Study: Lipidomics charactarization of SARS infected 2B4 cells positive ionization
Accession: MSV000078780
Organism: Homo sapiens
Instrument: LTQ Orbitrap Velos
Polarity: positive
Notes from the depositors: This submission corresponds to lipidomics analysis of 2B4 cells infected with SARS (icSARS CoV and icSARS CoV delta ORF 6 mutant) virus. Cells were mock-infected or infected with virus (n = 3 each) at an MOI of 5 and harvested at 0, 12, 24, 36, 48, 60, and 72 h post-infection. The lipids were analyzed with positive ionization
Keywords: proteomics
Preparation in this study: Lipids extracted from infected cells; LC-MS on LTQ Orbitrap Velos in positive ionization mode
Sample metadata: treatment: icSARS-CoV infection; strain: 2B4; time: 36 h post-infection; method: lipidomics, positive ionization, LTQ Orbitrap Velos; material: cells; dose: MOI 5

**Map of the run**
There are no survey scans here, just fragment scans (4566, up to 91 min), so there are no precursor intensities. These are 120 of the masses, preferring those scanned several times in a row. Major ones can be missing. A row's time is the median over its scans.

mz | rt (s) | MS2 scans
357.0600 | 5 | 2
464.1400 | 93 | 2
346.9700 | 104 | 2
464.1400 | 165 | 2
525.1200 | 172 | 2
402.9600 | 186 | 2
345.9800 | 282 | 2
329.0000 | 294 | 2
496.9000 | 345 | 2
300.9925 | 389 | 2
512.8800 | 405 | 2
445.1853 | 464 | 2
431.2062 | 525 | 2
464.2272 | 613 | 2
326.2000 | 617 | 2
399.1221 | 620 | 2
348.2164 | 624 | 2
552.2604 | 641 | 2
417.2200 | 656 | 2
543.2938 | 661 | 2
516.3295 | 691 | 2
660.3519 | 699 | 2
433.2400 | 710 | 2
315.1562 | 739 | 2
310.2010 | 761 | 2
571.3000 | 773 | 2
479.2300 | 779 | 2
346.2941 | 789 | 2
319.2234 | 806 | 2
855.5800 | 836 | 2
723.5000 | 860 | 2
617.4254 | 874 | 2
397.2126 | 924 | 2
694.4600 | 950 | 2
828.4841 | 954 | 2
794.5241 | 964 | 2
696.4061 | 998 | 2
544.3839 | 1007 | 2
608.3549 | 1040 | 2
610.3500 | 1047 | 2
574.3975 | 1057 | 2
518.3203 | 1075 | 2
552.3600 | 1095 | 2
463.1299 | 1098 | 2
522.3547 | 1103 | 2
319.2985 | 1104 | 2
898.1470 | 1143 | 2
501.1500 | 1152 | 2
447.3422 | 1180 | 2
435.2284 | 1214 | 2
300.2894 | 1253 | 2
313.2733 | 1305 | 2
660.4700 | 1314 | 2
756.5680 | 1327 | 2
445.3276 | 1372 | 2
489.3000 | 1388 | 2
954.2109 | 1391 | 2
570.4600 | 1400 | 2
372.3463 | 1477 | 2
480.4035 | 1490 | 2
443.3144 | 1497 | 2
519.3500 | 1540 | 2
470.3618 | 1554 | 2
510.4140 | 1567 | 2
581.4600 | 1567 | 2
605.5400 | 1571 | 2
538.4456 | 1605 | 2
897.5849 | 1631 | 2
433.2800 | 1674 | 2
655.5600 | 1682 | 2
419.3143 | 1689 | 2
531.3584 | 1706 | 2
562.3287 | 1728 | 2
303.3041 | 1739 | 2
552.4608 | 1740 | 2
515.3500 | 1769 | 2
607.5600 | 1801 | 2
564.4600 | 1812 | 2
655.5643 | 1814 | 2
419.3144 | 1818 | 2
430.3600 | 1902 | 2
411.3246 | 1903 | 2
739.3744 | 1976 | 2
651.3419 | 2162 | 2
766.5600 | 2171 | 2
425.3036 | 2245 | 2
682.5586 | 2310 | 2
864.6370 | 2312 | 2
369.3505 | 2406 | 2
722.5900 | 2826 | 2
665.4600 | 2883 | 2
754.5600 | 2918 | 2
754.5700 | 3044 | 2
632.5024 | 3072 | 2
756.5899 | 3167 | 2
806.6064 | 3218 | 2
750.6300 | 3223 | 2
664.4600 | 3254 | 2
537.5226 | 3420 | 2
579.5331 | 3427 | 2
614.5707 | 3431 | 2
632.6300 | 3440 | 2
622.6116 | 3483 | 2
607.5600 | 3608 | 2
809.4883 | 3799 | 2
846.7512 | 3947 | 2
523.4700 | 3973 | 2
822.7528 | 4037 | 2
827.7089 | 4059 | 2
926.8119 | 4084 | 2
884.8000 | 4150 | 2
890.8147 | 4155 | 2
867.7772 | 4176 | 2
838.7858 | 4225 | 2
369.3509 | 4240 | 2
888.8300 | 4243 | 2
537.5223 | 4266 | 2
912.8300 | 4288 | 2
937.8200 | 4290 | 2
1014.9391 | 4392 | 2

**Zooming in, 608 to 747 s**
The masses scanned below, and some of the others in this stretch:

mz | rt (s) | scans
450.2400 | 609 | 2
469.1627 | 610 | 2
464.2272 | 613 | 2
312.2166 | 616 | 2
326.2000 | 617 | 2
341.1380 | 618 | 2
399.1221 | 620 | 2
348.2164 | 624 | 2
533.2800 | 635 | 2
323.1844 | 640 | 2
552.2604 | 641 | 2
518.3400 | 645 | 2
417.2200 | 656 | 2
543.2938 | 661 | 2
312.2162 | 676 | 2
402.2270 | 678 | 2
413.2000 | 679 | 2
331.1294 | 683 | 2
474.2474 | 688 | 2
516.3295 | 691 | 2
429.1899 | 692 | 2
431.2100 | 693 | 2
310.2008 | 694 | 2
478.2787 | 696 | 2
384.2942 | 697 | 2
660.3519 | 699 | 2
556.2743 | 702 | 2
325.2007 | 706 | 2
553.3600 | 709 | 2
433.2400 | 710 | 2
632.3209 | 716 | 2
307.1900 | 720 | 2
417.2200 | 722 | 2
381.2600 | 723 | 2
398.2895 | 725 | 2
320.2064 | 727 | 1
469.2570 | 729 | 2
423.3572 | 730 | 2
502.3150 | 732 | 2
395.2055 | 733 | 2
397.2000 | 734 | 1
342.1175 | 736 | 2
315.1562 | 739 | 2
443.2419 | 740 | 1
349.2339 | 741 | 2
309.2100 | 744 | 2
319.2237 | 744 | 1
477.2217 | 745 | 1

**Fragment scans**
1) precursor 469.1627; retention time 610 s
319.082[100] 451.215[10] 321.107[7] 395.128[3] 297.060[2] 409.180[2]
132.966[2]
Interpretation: Tentative formulas, best first: C21H29N2O8S+ 0.16.

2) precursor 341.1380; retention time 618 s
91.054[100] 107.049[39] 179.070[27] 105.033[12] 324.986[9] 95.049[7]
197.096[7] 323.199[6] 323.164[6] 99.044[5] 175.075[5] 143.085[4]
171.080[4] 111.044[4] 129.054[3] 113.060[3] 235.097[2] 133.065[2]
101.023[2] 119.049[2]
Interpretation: Ion C20H21O5+, likely [M+H]+ of C20H20O5; structure open. Confidence 0.98.
Peaks:
- 197.096: C14H13O+
- 179.070: C10H11O3+
- 175.075: C11H11O2+
- 171.080: C12H11O+
- 143.085: C11H11+
- 107.049: C7H7O+
- 105.033: C7H5O+
- 99.044: C5H7O2+
- 95.049: C6H7O+
- 91.054: C7H7+

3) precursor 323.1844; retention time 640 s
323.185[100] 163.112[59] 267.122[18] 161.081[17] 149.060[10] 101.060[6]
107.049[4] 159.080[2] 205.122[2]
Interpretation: Tentative composition C18H27O5+. Confidence 0.60.
Structure candidates for C18H26O5 [M+H]+, most likely first:
- CC(C)(C)c1cc(CCC(=O)OCC2(CO)COC2)ccc1O (in silico) (0.14)
- other (0.86)
Peaks:
- 323.185: C18H27O5+ precursor
- 267.122: C14H19O5+ (loss of C4H8)
- 163.112: C11H15O+
- 161.081: C7H13O4+
- 149.060: C9H9O2+
- 107.049: C7H7O+
- 101.060: C5H9O2+

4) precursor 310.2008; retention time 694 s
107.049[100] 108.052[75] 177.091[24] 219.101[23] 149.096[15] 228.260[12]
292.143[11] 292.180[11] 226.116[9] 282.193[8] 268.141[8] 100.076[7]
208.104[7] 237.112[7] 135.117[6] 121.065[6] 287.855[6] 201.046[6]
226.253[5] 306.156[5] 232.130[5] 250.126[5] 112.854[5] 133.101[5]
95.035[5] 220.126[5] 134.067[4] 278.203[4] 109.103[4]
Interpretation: Ion C17H28NO4+, likely [M+NH4]+ of C17H24O4; structure open. Confidence 0.91.
Peaks:
- 237.112: C13H17O4+ (loss of C4H11N)
- 177.091: C11H13O2+
- 149.096: C10H13O+
- 135.117: C10H15+
- 133.101: C10H13+
- 121.065: C8H9O+
- 107.049: C7H7O+

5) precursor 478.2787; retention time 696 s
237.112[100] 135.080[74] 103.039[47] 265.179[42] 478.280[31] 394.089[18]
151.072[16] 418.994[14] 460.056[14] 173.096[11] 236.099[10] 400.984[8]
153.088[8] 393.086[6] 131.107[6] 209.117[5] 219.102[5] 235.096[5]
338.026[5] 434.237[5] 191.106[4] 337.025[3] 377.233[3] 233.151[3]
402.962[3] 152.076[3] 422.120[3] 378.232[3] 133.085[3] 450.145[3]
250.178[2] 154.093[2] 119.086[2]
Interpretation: Ion C26H40NO7+, likely [M+NH4]+ of C26H36O7; structure open. Confidence 0.99. Class: Benzene and substituted derivatives.
Structure candidates for C26H36O7 [M+NH4]+, most likely first:
- CCCCOCC(O)COc1ccc(C(C)(C)c2ccc(OCC(O)COC=O)cc2)cc1 (in silico) (0.16)
- CC(C)COCC(O)COc1ccc(C(C)(C)c2ccc(OCC(O)COC=O)cc2)cc1 (in silico) (0.05)
- other (0.79)
Peaks:
- 478.280: C26H40NO7+ precursor
- 265.179: C16H25O3+
- 237.112: C13H17O4+
- 235.096: C13H15O4+
- 219.102: C13H15O3+
- 209.117: C12H17O3+
- 173.096: C12H13O+
- 135.080: C9H11O+
- 131.107: C7H15O2+
- 103.039: C4H7O3+

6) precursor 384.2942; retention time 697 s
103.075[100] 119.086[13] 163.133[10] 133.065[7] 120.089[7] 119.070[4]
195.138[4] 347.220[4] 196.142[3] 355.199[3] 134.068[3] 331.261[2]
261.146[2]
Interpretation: Ion C18H42NO7+, likely [M+NH4]+ of C18H38O7; structure open. Confidence 0.98.
Structure candidates for C18H38O7 [M+NH4]+, most likely first:
- CCCCOCCOCCOCOCOCCOCCOCCCC (in silico) (0.19)
- other (0.81)
Peaks:
- 195.138: C12H19O2+
- 163.133: C8H19O3+
- 133.065: C9H9O+
- 119.086: C9H11+
- 119.070: C5H11O3+
- 103.075: C5H11O2+

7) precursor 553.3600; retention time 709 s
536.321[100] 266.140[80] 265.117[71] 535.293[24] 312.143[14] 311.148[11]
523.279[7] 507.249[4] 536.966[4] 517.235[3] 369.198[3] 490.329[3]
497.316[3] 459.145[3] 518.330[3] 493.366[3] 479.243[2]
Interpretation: Tentative formulas, best first: C26H54N2O8P+ 0.18.

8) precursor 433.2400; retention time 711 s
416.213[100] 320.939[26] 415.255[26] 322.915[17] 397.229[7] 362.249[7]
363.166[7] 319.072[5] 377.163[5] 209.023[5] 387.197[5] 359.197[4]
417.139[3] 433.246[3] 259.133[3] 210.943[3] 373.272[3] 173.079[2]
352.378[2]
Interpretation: Precursor loses NH3 to 416.213.

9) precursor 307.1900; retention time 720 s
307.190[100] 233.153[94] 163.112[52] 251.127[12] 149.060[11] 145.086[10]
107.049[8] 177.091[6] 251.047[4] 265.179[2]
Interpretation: Composition C18H27O4+; not identified further. Confidence 0.94.
Peaks:
- 307.190: C18H27O4+ precursor
- 251.127: C14H19O4+ (loss of C4H8)
- 233.153: C15H21O2+ (loss of C3H6O2)
- 177.091: C11H13O2+
- 163.112: C11H15O+
- 149.060: C9H9O2+
- 145.086: C7H13O3+
- 107.049: C7H7O+

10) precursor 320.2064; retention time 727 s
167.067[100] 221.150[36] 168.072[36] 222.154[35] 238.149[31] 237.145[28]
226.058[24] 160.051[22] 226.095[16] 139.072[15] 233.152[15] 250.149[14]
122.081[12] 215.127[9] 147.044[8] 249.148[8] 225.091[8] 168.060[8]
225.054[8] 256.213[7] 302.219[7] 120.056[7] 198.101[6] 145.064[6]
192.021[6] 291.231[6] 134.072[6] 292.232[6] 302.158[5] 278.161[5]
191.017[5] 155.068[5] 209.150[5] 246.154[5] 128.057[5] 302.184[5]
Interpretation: Tentative composition C15H30NO6+. This spectrum alone may not be enough to confirm it.

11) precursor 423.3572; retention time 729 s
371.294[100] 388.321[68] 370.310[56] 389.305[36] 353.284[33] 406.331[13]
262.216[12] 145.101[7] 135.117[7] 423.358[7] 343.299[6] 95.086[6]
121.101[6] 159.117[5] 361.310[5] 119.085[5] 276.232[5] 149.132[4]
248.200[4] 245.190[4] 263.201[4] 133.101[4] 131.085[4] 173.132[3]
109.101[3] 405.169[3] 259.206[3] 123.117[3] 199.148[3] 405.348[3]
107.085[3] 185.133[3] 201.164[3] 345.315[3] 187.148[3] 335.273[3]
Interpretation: Precursor loses NH3 to 406.331, H2O + NH3 to 388.321. Tentative formulas, best first: C25H47N2O3+ 0.89. Top candidate: [M+H]+ of C25H46N2O3. Under C25H47N2O3+: assigned product ions: 406.331 C25H44NO3+, 388.321 C25H42NO2+, 370.310 C25H40NO+, 361.310 C24H41O2+, 343.299 C24H39O+, 276.232 C18H30NO+, 262.216 C17H28NO+, 248.200 C16H26NO+, 159.117 C12H15+, 149.132 C11H17+, 145.101 C11H13+, 135.117 C10H15+, 121.101 C9H13+, 119.085 C9H11+, 95.086 C7H11+.

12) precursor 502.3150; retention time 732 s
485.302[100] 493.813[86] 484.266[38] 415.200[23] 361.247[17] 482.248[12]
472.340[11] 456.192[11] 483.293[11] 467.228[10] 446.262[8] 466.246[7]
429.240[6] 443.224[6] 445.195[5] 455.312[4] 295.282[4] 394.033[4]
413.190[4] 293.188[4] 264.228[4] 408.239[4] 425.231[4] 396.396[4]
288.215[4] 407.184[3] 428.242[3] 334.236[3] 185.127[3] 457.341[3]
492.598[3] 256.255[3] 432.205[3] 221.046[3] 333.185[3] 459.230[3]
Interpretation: Tentative composition C29H44NO6+. A better scan would help confirm this. Much of the strong signal is not assigned to this ion.

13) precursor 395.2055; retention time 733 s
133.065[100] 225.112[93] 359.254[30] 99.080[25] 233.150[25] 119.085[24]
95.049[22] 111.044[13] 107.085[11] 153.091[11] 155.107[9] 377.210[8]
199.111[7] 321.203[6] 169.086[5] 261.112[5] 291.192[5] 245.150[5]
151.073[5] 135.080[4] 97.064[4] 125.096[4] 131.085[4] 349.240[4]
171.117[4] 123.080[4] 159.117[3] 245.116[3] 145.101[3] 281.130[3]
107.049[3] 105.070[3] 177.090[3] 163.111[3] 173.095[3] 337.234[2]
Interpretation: By mass alone: 155.107 C9H15O2+, 119.085 C9H11+, 107.085 C8H11+, 99.080 C6H11O+, 95.049 C6H7O+.

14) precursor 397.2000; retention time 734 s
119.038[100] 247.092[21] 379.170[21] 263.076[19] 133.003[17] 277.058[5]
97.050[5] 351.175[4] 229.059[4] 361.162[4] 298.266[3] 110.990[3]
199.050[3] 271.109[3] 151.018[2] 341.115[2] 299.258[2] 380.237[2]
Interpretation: Tentative composition C22H26FN4O2+. A better scan would help confirm this. Confidence 0.61.
Peaks:
- 379.170: C22H22FN3O2+•
- 247.092: C18H12F+

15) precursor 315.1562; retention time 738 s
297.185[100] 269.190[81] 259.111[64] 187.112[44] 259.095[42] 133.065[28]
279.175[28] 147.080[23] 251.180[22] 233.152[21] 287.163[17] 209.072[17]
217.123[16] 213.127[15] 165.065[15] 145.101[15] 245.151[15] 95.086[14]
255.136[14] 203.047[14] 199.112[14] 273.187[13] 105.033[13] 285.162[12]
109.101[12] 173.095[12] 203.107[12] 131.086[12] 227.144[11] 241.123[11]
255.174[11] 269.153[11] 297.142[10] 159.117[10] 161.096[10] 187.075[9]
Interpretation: Tentative composition C17H24NaO4+. This ion alone may not settle the call.

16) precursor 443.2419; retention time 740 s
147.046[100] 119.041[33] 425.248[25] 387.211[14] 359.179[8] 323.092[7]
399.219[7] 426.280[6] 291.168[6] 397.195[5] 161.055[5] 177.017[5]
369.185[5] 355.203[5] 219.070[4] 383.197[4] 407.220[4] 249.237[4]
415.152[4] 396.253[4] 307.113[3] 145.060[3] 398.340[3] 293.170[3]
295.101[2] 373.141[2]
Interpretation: Tentative composition C26H35O6+. A better scan would help confirm this. Much of the strong signal is not assigned to this ion.

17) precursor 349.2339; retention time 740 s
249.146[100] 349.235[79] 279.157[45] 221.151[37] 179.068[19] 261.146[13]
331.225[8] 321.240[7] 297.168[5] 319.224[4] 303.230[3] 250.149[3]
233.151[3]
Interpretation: Tentative formulas, best first: C19H34NaO4+ 0.28.

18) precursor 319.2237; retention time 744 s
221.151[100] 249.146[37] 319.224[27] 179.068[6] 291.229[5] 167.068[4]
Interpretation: Ion C18H32NaO3+, likely [M+Na]+ of C18H32O3; structure open. A better scan would help confirm this. Confidence 0.77.
Peaks:
- 319.224: C18H32NaO3+ precursor
- 291.229: C17H32NaO2+ (loss of CO)
- 249.146: C13H22NaO3+ (loss of C5H10)
- 221.151: C12H22NaO2+ (loss of C6H10O)
- 179.068: C8H12NaO3+

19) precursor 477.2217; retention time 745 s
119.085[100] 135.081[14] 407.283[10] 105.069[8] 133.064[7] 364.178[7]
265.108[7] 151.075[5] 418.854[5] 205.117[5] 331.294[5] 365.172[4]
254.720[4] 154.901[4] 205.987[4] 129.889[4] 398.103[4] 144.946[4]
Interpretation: By mass alone: 135.081 C9H11O+, 119.085 C9H11+, 105.069 C8H9+. Tentative formulas, best first: C24H33N2O8+ 0.28.

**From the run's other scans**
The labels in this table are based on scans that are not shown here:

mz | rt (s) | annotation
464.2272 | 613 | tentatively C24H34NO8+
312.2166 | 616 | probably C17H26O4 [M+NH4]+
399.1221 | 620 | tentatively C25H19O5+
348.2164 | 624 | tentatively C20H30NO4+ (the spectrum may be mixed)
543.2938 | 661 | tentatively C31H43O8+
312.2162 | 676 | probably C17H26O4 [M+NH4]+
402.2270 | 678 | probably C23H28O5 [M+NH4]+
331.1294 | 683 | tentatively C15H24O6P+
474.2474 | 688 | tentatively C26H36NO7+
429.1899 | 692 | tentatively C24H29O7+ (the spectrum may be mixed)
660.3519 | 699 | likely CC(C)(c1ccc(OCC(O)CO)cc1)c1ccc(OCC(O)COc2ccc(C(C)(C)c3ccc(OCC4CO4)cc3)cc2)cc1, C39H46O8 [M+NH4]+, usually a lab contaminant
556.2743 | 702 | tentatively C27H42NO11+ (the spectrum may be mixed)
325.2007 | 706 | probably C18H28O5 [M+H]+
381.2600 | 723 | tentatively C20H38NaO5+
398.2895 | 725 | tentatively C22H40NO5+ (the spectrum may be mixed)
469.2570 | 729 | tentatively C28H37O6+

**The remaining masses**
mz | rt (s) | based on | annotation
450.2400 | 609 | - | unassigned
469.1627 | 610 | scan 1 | unassigned
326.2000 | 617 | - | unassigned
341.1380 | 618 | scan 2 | probably C20H20O5 [M+H]+
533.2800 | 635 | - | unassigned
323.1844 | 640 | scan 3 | tentatively C18H27O5+
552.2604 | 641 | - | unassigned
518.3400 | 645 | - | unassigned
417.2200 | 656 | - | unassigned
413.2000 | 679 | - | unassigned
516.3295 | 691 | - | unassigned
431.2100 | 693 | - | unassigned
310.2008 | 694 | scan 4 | probably C17H24O4 [M+NH4]+
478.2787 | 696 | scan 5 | probably C26H36O7 [M+NH4]+
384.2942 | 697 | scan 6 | probably C18H38O7 [M+NH4]+
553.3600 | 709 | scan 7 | unassigned
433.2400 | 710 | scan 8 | unassigned
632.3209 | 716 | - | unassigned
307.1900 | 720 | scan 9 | C18H27O4+
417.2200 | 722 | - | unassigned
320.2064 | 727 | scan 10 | tentatively C15H30NO6+
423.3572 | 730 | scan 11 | unassigned
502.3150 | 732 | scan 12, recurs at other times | tentatively C29H44NO6+ (the spectrum may be mixed) (perhaps background, or a peak's tail)
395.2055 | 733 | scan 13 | unassigned
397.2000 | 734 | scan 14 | tentatively C22H26FN4O2+
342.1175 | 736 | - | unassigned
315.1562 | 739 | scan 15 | tentatively C17H24NaO4+
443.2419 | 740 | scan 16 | tentatively C26H35O6+ (the spectrum may be mixed)
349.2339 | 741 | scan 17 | unassigned
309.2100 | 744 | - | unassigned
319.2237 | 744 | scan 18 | probably C18H32O3 [M+Na]+
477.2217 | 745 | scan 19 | unassigned